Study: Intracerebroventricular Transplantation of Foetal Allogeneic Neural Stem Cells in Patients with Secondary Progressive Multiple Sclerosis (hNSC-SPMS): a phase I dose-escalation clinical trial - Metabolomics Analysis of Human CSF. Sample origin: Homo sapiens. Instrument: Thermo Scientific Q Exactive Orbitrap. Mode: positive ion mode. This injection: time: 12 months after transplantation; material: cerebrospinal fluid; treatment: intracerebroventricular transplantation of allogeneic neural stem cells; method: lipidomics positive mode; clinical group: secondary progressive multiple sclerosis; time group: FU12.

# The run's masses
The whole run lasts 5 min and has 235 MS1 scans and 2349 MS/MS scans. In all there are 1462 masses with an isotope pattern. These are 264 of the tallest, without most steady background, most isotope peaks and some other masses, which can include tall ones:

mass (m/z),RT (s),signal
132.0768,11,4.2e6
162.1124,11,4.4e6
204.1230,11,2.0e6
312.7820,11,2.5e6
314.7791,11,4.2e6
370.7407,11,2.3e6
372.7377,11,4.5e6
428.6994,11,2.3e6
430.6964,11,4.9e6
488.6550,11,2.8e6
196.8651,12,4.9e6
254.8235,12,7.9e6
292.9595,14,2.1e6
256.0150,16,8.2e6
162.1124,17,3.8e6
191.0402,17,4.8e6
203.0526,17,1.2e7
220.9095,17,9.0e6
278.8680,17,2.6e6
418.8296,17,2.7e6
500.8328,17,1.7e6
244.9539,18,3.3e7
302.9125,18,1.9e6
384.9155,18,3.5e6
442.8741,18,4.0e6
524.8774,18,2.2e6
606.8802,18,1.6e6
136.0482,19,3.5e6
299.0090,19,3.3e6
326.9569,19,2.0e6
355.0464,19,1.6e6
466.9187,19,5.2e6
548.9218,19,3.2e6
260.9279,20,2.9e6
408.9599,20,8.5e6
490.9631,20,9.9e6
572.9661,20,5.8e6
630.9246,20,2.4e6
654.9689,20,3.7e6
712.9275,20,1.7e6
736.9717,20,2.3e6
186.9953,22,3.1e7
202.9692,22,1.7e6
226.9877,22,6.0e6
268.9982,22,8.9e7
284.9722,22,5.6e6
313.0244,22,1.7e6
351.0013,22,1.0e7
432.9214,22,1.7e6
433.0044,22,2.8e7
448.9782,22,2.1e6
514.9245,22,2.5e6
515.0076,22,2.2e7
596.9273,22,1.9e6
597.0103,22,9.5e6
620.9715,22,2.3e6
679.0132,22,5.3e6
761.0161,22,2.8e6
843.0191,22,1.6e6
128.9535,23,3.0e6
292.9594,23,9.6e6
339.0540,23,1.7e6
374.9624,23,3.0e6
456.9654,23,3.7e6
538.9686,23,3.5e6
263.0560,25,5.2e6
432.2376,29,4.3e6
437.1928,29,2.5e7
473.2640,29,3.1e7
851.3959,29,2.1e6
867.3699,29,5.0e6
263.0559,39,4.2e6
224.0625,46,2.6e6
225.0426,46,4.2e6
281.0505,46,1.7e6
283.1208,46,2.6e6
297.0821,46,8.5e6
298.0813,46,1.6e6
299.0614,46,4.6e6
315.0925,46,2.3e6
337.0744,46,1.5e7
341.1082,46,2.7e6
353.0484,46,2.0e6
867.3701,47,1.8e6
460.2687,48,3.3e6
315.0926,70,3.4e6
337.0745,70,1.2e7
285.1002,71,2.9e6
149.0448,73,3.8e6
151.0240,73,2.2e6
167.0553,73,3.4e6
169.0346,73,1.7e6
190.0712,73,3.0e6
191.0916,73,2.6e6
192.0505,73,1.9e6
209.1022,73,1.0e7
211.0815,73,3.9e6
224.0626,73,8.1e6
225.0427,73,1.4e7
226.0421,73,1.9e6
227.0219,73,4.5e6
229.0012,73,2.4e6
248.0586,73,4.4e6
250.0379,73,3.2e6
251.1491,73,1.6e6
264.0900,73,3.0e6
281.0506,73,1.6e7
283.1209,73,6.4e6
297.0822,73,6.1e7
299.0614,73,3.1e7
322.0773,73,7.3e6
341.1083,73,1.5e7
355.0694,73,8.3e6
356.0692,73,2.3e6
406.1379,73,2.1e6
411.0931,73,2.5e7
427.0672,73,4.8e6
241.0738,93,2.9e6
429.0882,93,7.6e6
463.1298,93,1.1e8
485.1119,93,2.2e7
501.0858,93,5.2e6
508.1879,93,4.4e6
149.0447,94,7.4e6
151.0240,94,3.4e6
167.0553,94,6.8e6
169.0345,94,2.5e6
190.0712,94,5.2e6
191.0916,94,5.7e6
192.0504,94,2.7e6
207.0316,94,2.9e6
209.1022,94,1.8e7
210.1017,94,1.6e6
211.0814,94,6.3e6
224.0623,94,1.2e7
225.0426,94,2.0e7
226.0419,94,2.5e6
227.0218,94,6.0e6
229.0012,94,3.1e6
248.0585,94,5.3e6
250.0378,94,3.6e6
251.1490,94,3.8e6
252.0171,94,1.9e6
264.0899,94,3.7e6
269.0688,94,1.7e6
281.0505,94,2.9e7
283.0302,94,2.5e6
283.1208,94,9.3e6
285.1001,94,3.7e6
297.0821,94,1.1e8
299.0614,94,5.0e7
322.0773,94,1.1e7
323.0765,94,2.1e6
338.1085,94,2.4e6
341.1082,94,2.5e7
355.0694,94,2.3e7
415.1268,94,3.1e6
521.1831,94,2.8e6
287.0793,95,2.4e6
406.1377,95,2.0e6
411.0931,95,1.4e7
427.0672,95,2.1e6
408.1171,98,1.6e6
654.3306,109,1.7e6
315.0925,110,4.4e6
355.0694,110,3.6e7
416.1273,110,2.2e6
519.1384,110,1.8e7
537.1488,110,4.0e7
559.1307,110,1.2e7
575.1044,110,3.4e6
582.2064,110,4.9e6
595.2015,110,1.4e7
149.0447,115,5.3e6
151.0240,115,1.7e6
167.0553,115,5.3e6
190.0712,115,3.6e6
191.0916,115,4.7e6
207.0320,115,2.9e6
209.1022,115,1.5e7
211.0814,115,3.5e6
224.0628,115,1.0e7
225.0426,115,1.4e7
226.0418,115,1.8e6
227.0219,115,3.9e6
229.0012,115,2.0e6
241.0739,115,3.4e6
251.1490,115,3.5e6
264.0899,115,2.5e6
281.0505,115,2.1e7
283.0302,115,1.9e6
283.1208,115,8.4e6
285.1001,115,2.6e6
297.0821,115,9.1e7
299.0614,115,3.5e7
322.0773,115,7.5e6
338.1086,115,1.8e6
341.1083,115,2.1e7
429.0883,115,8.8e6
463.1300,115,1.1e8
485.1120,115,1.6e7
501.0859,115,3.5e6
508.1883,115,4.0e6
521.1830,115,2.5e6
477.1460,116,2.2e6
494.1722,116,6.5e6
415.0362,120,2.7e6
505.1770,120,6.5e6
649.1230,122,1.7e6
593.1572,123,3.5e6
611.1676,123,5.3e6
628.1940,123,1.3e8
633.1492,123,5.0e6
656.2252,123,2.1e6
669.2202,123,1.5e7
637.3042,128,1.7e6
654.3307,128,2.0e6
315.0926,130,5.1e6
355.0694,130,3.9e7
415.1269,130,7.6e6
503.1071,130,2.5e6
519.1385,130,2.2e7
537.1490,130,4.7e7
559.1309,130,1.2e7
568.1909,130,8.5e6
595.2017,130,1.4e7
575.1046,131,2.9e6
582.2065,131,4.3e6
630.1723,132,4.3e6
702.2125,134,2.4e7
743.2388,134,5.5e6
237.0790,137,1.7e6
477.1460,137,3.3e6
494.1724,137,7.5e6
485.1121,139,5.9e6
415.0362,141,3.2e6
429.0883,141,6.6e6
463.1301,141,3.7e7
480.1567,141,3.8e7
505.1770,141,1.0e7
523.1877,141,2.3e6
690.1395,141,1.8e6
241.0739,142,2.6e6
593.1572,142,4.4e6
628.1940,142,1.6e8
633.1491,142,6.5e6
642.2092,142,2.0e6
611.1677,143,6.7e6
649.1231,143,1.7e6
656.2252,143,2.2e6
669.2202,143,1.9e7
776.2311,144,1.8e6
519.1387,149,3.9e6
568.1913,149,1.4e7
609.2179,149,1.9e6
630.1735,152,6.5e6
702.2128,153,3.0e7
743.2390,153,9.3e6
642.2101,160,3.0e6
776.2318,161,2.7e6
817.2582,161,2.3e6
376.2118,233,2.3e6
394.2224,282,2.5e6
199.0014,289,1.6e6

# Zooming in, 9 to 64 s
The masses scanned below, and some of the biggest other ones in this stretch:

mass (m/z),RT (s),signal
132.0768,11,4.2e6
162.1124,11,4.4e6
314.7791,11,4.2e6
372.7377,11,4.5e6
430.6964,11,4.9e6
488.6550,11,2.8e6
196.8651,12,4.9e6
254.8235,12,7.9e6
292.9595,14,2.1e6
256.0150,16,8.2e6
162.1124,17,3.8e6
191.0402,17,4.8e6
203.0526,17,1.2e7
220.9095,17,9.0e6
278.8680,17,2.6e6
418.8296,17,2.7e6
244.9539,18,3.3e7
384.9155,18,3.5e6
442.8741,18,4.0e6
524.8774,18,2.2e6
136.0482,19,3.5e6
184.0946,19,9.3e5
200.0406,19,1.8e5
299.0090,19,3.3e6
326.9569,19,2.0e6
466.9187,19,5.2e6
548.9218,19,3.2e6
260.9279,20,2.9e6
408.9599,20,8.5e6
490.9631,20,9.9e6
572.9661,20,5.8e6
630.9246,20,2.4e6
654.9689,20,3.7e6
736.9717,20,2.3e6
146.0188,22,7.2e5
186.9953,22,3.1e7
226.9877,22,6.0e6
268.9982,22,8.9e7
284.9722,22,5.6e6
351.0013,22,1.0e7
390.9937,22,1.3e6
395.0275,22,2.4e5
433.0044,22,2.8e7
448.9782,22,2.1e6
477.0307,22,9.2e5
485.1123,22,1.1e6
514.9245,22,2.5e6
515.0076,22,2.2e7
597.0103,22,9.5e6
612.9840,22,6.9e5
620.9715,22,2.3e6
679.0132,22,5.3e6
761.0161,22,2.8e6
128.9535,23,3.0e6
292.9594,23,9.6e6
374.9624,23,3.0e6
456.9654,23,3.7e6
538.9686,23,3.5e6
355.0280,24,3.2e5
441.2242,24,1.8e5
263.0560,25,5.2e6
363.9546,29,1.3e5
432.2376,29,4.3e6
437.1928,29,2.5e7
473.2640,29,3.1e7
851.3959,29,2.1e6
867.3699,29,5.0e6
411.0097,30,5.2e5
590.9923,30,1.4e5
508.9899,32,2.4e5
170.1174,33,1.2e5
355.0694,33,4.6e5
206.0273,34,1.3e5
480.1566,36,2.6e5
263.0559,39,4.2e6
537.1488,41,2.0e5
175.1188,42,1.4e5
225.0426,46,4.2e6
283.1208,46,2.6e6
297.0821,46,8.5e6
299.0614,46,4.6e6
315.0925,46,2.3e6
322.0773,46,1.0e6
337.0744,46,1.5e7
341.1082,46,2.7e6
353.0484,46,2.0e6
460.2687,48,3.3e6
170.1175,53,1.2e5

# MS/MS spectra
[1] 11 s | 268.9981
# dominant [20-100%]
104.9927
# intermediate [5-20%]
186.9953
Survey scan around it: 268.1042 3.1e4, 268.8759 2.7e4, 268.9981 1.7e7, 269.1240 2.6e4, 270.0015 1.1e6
Likely salt cluster ion: C6H9O6Na4+. Confidence 0.97.

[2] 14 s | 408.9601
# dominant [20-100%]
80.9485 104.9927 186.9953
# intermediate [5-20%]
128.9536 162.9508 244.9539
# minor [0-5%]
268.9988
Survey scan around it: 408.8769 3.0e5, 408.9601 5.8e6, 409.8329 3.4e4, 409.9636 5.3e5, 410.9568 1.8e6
Likely salt cluster ion: C8H12O8ClNa6+. Confidence 0.95.

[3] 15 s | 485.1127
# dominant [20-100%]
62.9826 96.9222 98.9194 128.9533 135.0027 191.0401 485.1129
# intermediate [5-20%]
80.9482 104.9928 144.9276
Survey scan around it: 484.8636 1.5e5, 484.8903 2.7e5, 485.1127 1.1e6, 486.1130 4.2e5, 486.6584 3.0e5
Ion formula probably C23H21F3N2NaO3S+. Another ion of the same compound would help confirm this.

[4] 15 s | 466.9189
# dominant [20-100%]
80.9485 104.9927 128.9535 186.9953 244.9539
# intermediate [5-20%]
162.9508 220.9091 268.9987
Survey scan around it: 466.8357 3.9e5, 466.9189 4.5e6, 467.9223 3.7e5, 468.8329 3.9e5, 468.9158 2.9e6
Likely salt cluster ion: C8H12O8Cl2Na7+. Confidence 0.94.

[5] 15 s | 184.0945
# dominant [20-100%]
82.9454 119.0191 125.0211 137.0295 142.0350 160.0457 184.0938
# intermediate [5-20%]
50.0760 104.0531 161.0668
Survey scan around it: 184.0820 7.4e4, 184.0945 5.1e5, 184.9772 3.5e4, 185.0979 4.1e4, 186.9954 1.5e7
[M+Na]+ of C7H15NO3, probably Carnitine, C[N+](C)(C)CC(O)CC(=O)O. Much of the strong signal is not assigned to this ion.

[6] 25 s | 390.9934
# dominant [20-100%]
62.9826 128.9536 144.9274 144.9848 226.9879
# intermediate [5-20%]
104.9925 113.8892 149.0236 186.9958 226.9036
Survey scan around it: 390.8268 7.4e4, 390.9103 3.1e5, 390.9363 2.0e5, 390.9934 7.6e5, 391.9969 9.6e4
Reads as inorganic or metal-containing ion. Confidence 0.80.

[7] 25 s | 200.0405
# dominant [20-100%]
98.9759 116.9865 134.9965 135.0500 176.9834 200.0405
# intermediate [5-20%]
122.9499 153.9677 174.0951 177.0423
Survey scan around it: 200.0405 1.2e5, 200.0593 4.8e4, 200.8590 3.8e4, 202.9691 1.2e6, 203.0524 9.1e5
Reads as inorganic or metal-containing ion. Confidence 0.65.

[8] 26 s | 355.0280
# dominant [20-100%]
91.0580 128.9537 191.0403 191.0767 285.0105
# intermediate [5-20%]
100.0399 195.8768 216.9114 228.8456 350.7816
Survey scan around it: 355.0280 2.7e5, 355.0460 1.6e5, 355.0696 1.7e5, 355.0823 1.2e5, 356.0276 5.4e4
Formula candidates: C16H13ClN2NaO2S+ 0.10. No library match. The spectrum may be mixed.

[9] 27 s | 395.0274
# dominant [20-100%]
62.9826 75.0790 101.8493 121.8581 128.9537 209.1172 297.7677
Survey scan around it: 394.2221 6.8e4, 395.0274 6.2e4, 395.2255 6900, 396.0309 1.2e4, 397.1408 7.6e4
Reads as inorganic or metal-containing ion. Confidence 0.65.

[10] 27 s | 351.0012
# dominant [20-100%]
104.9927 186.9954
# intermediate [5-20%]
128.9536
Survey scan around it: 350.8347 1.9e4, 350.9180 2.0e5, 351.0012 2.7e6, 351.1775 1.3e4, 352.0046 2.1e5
Likely salt cluster ion: C8H12O8Na5+. Confidence 0.97.

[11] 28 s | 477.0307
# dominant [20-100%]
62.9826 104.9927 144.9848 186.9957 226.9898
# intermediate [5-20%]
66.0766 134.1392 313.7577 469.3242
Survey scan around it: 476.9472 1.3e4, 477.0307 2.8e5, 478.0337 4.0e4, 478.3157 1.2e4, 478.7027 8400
Reads as inorganic or metal-containing ion. Confidence 0.80.

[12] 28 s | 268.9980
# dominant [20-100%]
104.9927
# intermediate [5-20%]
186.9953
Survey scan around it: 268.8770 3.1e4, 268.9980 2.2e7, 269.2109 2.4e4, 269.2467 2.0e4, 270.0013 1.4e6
Likely salt cluster ion: C6H9O6Na4+. Confidence 0.97.

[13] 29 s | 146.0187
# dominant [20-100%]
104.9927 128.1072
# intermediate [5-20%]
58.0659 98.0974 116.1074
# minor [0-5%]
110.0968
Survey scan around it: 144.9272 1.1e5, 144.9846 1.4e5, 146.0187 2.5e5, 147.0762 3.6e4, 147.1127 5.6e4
Likely salt cluster ion: C4H6NO2Na2+. Confidence 0.97.

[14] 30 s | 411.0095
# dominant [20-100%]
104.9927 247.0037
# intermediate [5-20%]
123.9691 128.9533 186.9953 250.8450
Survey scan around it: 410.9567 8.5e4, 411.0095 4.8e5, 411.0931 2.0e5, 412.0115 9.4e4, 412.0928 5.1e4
Formula candidates: C10H13N4O10P2+ 0.44. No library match.

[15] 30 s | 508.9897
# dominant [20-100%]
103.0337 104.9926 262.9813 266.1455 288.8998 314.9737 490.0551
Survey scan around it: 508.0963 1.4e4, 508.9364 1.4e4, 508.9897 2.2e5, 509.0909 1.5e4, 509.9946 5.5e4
Reads as inorganic or metal-containing ion. A better scan would help confirm this. Confidence 0.78.

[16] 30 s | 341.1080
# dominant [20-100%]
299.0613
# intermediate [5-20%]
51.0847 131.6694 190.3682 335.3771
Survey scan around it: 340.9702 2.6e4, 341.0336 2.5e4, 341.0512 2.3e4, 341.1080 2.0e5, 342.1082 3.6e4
Ion formula probably C12H21O11+. A better scan would help confirm this. Confidence 0.71.
Peak assignments:
- 299.0613: C9H15O11+ loss of C3H6

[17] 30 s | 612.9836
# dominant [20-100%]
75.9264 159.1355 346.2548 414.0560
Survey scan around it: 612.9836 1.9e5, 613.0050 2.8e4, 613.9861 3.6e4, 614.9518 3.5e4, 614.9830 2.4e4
Reads as inorganic or metal-containing ion. A better scan would help confirm this. Confidence 0.78.

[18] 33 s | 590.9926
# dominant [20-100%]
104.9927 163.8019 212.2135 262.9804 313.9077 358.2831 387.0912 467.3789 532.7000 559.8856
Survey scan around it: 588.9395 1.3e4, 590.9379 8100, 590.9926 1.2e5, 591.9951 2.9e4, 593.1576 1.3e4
Reads as inorganic or metal-containing ion. A better scan would help confirm this. Confidence 0.78.

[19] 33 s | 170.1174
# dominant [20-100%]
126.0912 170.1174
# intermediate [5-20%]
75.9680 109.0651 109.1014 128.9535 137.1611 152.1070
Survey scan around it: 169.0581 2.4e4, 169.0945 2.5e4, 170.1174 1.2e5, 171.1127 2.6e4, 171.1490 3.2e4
Ion formula probably C9H16NO2+. Confidence 0.61.
Peak assignments:
- 109.0651: C7H9O+ loss of C2H7NO
- 109.1014: C8H13+ loss of CH3NO2
- 126.0912: C7H12NO+ loss of C2H4O
- 152.1070: C9H14NO+ loss of H2O
- 170.1174: C9H16NO2+ precursor

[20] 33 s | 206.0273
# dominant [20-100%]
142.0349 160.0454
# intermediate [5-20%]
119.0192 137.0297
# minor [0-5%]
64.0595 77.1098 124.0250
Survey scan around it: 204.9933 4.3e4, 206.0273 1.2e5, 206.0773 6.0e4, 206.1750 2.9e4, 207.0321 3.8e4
Likely magnesium adduct ion: MgC5H10O7+. Confidence 0.63.

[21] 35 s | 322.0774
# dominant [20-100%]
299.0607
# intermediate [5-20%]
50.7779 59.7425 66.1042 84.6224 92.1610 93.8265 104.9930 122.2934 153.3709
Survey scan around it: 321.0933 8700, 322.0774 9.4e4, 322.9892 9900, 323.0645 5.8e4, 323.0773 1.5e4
Reads as siloxane background ion. Confidence 0.95.

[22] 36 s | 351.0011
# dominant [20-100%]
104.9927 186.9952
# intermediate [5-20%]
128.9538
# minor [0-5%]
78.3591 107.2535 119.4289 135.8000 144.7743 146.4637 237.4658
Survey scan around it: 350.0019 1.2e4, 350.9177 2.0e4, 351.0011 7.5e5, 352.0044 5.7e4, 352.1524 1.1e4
Likely salt cluster ion: C8H12O8Na5+. Confidence 0.97.

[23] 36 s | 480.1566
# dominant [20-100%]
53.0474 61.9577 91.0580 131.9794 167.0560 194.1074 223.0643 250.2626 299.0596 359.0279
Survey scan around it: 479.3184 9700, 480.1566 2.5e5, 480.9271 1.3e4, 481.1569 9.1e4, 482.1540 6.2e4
Reads as siloxane background ion. Confidence 0.95.

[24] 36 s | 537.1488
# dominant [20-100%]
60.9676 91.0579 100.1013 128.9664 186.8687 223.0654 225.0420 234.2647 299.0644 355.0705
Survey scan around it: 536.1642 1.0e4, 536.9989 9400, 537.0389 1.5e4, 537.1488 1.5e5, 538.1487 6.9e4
Reads as siloxane background ion. A better scan would help confirm this. Confidence 0.93.

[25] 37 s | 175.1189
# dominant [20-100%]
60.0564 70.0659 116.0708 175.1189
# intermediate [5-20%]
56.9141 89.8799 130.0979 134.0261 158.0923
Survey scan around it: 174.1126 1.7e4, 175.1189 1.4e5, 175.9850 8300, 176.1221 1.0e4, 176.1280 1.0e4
Putatively Arginine (C6H14N4O2, [M+H]+): N=C(N)NCCCC(N)C(=O)O. (Organic acids and derivatives / Carboxylic acids and derivatives).
Peak assignments:
- 70.0659: C4H8N+ loss of C2H7N3O2
- 116.0708: C5H10NO2+ (*CCCC(N)C(=O)O)
- 130.0979: C5H12N3O+ loss of CH3NO
- 158.0923: C6H12N3O2+ loss of NH3
- 175.1189: C6H15N4O2+ precursor

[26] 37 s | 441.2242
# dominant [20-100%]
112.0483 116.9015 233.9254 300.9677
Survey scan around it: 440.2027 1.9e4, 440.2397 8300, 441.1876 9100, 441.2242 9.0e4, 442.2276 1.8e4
Ion formula probably C24H34NaO6+. A better scan would help confirm this. Much of the strong signal is not assigned to this ion.

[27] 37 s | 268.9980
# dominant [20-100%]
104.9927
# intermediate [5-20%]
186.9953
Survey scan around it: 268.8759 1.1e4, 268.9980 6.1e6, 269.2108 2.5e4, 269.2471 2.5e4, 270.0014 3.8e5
Likely salt cluster ion: C6H9O6Na4+. Confidence 0.97.

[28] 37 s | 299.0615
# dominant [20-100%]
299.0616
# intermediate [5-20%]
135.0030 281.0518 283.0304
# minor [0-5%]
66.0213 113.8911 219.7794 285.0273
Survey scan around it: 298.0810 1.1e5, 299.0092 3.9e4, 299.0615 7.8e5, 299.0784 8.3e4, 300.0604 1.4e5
Comes out with scan 16, which has this ion among its fragments, so it may be a piece broken off in the ion source. Without that clue: Ion formula probably C12H16N2O3PS+. A better scan would help confirm this. Confidence 0.72.
Peak assignments:
- 66.0213: C3H2N2+•
- 283.0304: C11H12N2O3PS+ loss of CH4
- 299.0616: C12H16N2O3PS+ precursor

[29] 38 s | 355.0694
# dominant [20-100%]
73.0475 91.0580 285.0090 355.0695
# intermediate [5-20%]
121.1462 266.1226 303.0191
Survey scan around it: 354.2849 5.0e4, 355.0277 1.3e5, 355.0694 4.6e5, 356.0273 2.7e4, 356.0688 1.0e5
Reads as siloxane background ion. Confidence 0.95.

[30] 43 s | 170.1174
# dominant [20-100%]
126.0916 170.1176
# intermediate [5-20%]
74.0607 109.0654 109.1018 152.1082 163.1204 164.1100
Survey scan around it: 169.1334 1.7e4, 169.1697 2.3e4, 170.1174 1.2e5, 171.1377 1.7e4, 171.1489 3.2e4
Composition C9H16NO2+; not identified further. Confidence 0.99.
Peak assignments:
- 74.0607: C3H8NO+ loss of C6H8O
- 109.0654: C7H9O+ loss of C2H7NO
- 109.1018: C8H13+ loss of CH3NO2
- 126.0916: C7H12NO+ loss of C2H4O
- 152.1082: C9H14NO+ loss of H2O
- 170.1176: C9H16NO2+ precursor

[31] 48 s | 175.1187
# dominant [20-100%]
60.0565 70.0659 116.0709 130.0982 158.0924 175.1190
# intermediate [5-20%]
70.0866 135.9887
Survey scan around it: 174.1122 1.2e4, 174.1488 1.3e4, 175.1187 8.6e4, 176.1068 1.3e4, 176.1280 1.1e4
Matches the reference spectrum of Arginine. Formula C6H14N4O2, ion [M+H]+, structure N=C(N)NCCCC(N)C(=O)O. Class: Carboxylic acids and derivatives.
Peak assignments:
- 70.0659: C4H8N+ loss of C2H7N3O2
- 116.0709: C5H10NO2+ (*CCCC(N)C(=O)O)
- 130.0982: C5H12N3O+ loss of CH3NO
- 158.0924: C6H12N3O2+ loss of NH3
- 175.1190: C6H15N4O2+ precursor

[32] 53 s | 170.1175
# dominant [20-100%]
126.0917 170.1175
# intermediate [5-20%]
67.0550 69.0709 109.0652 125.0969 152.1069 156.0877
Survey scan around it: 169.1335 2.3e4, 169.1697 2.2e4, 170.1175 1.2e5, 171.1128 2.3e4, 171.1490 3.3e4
Composition C9H16NO2+; not identified further. Confidence 0.99.
Peak assignments:
- 67.0550: C5H7+ loss of C4H9NO2
- 69.0709: C5H9+ loss of C4H7NO2
- 109.0652: C7H9O+ loss of C2H7NO
- 125.0969: C8H13O+ loss of CH3NO
- 126.0917: C7H12NO+ loss of C2H4O
- 152.1069: C9H14NO+ loss of H2O
- 170.1175: C9H16NO2+ precursor

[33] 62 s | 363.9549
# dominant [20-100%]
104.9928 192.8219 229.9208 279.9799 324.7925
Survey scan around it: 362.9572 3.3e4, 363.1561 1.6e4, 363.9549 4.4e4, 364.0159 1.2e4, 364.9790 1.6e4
Reads as inorganic or metal-containing ion. Confidence 0.65.

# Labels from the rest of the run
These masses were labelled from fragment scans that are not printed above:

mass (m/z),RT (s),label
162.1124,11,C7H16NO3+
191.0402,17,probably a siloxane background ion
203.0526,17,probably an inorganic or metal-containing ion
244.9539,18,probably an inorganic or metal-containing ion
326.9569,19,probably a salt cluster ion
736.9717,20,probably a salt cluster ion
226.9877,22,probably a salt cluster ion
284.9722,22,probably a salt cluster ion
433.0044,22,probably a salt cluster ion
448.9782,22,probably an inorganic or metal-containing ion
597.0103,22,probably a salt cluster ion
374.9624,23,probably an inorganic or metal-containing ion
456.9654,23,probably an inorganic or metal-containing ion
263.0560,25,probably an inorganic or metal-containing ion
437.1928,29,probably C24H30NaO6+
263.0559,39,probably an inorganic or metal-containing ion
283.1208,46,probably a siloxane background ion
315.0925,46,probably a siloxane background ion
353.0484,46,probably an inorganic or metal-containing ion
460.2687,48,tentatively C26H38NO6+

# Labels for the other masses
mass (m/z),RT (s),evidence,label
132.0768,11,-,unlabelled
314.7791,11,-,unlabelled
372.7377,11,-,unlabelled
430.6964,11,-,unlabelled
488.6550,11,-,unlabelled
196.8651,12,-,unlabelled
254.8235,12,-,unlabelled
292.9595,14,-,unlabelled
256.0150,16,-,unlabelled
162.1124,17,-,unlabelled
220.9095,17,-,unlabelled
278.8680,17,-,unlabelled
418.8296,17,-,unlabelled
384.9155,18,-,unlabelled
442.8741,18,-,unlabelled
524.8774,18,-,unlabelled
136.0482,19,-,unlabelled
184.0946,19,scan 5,"likely Carnitine, C7H15NO3 [M+Na]+ (the spectrum may be mixed)"
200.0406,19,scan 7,probably an inorganic or metal-containing ion
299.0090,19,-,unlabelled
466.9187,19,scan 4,probably a salt cluster ion
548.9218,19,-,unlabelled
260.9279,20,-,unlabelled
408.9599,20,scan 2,probably a salt cluster ion
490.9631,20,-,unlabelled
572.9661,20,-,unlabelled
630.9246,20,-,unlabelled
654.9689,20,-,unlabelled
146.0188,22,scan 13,probably a salt cluster ion
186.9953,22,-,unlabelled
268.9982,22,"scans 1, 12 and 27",probably a salt cluster ion
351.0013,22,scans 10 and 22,probably a salt cluster ion
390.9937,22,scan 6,probably an inorganic or metal-containing ion
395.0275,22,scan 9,probably an inorganic or metal-containing ion
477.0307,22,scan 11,probably an inorganic or metal-containing ion
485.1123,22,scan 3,tentatively C23H21F3N2NaO3S+
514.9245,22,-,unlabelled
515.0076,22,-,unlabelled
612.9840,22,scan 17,probably an inorganic or metal-containing ion
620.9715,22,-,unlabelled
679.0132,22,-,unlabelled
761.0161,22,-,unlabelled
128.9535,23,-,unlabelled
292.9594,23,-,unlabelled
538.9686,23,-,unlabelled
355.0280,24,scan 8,unlabelled
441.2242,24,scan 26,tentatively C24H34NaO6+ (the spectrum may be mixed)
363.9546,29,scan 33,probably an inorganic or metal-containing ion
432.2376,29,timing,probably [M+NH4]+ of the molecule that gives 437.1928 (C24H30O6)
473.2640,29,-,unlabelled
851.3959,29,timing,probably [2M+Na]+ of the molecule that gives 437.1928 (C24H30O6)
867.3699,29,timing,probably [2M+K]+ of the molecule that gives 437.1928 (C24H30O6)
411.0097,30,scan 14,unlabelled
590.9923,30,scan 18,probably an inorganic or metal-containing ion
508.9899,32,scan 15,probably an inorganic or metal-containing ion
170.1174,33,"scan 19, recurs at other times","tentatively C9H16NO2+ (perhaps background, or a peak's tail)"
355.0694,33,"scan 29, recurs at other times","probably a siloxane background ion (perhaps background, or a peak's tail)"
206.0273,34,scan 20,probably a magnesium adduct ion
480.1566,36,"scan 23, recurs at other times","probably a siloxane background ion (perhaps background, or a peak's tail)"
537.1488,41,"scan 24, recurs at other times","probably a siloxane background ion (perhaps background, or a peak's tail)"
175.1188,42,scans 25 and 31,"putatively Arginine, C6H14N4O2 [M+H]+"
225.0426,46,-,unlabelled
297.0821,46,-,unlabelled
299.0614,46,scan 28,tentatively C12H16N2O3PS+
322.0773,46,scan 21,probably a siloxane background ion
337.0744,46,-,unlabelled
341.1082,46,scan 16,tentatively C12H21O11+
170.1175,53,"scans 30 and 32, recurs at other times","C9H16NO2+ (perhaps background, or a peak's tail)"

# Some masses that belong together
- At 29 s, 4 masses probably come from one molecule, C24H30O6: 437.1928 [M+Na]+, 432.2376 [M+NH4]+, 851.3959 [2M+Na]+ and 867.3699 [2M+K]+.